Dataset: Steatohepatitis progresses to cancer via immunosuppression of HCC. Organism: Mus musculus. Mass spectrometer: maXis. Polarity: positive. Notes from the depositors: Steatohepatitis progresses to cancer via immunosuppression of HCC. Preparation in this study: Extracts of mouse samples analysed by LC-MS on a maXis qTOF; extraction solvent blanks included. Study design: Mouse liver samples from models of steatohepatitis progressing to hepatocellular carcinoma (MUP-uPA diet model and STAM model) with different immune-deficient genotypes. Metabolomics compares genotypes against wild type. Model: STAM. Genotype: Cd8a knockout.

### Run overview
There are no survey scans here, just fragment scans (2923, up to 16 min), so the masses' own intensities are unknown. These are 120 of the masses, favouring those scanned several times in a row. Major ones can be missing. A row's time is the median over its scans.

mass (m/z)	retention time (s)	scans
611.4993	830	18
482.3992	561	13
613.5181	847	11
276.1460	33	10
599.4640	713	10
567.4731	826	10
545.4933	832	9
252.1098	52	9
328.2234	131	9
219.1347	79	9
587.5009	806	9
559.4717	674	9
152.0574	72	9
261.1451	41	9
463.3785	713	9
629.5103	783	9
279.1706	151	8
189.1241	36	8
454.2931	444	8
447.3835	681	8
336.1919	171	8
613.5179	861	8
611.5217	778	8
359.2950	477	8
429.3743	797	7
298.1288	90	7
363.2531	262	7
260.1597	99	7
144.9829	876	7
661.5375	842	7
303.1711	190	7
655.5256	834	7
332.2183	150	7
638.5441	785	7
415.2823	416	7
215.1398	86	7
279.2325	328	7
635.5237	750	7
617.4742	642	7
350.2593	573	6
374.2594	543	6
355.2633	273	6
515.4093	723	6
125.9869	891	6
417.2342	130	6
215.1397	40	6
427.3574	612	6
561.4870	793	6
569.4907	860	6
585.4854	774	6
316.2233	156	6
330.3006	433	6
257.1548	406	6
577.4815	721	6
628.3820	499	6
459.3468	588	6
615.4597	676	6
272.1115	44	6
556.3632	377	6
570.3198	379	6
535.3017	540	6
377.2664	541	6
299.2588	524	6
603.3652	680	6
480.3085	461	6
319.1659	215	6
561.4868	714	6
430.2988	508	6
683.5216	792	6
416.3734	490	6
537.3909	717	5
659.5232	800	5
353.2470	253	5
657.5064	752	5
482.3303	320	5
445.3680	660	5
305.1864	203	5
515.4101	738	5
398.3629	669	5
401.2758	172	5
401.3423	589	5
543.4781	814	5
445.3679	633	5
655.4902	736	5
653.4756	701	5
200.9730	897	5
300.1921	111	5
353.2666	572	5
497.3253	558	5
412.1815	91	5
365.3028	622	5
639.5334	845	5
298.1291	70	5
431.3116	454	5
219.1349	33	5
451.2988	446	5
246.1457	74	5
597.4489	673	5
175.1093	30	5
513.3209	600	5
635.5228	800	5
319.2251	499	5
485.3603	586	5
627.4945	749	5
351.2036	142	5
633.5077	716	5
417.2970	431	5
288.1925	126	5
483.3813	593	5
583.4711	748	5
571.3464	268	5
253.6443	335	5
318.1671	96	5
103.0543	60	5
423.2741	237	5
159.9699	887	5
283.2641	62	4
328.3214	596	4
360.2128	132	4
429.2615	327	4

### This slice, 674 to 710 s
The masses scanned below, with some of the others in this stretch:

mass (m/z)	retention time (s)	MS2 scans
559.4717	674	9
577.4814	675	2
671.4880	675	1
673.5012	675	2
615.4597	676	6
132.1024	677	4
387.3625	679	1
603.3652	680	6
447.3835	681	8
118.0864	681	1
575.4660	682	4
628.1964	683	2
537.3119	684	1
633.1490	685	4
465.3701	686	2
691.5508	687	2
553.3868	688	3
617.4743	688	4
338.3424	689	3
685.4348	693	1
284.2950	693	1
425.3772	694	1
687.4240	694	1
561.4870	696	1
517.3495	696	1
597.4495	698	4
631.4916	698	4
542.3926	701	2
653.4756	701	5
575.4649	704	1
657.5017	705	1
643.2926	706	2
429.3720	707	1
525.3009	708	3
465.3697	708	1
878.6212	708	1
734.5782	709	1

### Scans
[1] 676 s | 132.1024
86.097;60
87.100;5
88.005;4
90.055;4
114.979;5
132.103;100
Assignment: Ion C6H14NO2+, likely [M+H]+ of C6H13NO2; structure open.
Chance of each structure for C6H13NO2 [M+H]+:
  7% 2-(propylamino)propanoic acid, CCCNC(C)C(=O)O
  7% Leucine, CC(C)CC(N)C(=O)O
  86% other
Peaks:
  132.103 = C6H14NO2+ precursor
  90.055 = C3H8NO2+
  86.097 = C5H12N+

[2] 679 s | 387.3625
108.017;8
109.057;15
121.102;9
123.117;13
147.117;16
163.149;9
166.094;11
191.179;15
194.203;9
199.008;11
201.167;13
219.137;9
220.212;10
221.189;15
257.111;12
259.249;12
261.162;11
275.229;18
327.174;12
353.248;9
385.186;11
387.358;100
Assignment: Low-mass fragments fit 147.117 C11H15+, 123.117 C9H15+.

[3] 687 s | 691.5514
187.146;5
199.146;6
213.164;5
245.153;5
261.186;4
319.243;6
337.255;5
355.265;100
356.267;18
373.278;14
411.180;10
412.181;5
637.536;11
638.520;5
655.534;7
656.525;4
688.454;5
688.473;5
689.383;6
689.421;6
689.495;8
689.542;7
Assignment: Ion formula probably C42H75O7+. A better scan would help confirm this.

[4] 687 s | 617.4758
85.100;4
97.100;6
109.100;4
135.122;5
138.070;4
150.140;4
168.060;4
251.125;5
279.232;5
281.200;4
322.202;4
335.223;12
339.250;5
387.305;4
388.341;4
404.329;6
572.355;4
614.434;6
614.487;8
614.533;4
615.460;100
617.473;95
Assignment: Ion formula probably C36H66NaO6+.

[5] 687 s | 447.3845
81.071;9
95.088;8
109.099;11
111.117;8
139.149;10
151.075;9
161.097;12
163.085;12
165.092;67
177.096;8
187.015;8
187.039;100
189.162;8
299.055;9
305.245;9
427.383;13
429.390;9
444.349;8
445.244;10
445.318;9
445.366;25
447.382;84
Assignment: Ion formula probably C29H51O3+.

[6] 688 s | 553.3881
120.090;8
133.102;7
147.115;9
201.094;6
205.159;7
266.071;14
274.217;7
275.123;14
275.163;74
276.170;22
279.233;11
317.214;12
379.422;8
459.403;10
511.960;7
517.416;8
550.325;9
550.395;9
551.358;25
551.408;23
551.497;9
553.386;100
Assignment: Ion formula probably C35H53O5+.

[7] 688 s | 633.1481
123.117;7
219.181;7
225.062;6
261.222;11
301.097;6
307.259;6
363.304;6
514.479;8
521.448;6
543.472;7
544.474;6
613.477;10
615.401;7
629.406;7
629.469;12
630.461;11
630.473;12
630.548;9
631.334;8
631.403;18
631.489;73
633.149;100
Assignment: Low-mass fragments fit 123.117 C9H15+.

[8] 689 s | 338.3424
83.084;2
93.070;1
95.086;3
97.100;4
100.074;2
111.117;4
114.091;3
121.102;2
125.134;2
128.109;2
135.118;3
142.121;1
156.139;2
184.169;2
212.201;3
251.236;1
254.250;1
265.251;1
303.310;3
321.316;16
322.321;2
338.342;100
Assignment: Probably FA 22:1 amide, C22H43NO, as [M+H]+.
Peaks:
  338.342 = C22H44NO+ precursor
  321.316 = C22H41O+
  251.236 = C17H31O+
  212.201 = C13H26NO+
  184.169 = C11H22NO+
  156.139 = C9H18NO+
  121.102 = C9H13+
  114.091 = C6H12NO+
  111.117 = C8H15+
  97.100 = C7H13+
  95.086 = C7H11+
  93.070 = C7H9+

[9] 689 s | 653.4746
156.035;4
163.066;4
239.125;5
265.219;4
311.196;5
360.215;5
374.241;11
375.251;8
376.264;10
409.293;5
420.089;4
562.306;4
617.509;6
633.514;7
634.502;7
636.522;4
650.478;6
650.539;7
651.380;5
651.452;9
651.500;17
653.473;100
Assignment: Unknown.

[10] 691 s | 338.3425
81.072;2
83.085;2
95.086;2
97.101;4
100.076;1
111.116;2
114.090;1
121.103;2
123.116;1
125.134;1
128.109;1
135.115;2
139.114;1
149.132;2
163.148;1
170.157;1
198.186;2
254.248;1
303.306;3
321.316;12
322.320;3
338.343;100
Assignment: A weak lead: FA 22:1 amide, C22H43NO, [M+H]+.
Peaks:
  338.343 = C22H44NO+ precursor
  321.316 = C22H41O+
  254.248 = C16H32NO+
  163.148 = C12H19+
  149.132 = C11H17+
  123.116 = C9H15+
  111.116 = C8H15+
  100.076 = C5H10NO+
  97.101 = C7H13+
  95.086 = C7H11+
  83.085 = C6H11+

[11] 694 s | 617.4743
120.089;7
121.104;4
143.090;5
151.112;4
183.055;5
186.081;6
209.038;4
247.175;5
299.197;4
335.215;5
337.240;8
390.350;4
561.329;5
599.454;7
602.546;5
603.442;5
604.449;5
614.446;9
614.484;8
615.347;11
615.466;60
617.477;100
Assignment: Ion formula probably C36H66NaO6+. A better scan would help confirm this.

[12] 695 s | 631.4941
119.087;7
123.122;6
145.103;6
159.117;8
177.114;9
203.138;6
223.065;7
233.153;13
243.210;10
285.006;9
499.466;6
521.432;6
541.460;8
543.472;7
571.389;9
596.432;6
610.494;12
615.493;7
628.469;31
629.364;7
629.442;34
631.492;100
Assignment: Ion formula probably C39H67O6+.

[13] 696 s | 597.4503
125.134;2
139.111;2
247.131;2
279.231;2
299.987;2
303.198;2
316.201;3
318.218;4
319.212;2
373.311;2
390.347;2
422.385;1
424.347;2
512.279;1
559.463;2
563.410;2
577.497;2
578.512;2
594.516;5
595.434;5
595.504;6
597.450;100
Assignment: Ion formula probably C36H62NaO5+. Another ion of the same compound would help confirm this.

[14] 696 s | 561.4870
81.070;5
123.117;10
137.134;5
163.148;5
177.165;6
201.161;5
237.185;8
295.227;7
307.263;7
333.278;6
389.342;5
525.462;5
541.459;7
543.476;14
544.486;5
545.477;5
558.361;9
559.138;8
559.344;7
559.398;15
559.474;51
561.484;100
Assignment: Ion formula probably C36H65O4+.

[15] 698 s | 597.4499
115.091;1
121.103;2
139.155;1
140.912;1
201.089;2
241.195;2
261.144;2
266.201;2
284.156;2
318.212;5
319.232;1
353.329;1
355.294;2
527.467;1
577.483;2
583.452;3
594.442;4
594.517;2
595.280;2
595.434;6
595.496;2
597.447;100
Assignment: Ion formula probably C36H62NaO5+. Another ion of the same compound would help confirm this.

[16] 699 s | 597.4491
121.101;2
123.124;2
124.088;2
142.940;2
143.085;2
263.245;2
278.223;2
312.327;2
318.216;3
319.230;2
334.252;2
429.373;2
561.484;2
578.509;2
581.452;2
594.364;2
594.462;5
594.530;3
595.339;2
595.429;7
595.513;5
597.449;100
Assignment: Ion formula probably C36H62NaO5+. Another ion of the same compound would help confirm this.

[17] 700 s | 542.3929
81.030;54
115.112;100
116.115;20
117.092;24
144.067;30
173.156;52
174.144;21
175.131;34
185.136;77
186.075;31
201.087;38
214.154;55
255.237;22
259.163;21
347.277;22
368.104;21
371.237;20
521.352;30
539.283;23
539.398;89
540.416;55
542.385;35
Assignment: Low-mass fragments fit 115.112 C7H15O+.

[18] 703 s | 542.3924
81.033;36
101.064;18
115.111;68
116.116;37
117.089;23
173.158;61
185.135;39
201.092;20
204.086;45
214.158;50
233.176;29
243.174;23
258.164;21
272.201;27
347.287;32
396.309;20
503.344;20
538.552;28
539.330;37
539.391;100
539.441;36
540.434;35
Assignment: No confident match or formula.

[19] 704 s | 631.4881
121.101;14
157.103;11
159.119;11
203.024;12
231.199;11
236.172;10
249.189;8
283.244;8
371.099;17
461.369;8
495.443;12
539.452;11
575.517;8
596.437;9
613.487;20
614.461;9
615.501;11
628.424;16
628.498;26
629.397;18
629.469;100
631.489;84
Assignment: Low-mass fragments fit 121.101 C9H13+.

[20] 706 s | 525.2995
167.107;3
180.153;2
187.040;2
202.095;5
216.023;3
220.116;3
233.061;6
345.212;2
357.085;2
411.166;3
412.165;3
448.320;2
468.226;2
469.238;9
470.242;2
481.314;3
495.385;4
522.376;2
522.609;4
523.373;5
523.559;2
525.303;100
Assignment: Neutral losses: C4H8 to 469.238. Low-mass fragments fit 167.107 C10H15O2+.

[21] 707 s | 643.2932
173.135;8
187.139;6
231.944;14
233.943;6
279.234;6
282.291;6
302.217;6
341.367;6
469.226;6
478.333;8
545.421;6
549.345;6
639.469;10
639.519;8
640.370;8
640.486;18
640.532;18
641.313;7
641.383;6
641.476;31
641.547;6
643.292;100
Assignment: The ion is C33H50NaO7P2+. Another ion of the same compound would help confirm this.

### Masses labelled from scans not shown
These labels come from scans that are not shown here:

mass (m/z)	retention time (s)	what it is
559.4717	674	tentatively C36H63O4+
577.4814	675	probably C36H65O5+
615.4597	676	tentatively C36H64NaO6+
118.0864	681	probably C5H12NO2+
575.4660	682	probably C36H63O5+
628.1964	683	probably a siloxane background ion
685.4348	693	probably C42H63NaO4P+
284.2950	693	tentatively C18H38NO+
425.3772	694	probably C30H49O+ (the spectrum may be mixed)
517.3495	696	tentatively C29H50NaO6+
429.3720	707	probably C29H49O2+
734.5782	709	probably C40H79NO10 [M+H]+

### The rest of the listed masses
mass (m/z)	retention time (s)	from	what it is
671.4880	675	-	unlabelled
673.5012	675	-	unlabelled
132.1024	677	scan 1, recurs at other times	probably C6H13NO2 [M+H]+ (perhaps background, or a peak's tail)
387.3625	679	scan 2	unlabelled
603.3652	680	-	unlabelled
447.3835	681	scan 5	tentatively C29H51O3+
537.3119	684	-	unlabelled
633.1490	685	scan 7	unlabelled
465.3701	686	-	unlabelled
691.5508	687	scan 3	tentatively C42H75O7+
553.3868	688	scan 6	tentatively C35H53O5+
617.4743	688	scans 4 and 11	tentatively C36H66NaO6+
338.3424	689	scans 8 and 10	likely FA 22:1 amide, C22H43NO [M+H]+, usually a lab contaminant
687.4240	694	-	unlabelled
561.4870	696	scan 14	tentatively C36H65O4+
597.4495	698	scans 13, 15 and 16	tentatively C36H62NaO5+
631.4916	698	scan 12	tentatively C39H67O6+
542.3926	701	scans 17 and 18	unlabelled
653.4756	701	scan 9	unlabelled
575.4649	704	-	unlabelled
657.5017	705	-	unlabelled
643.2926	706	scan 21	probably C33H50NaO7P2+
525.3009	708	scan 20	unlabelled
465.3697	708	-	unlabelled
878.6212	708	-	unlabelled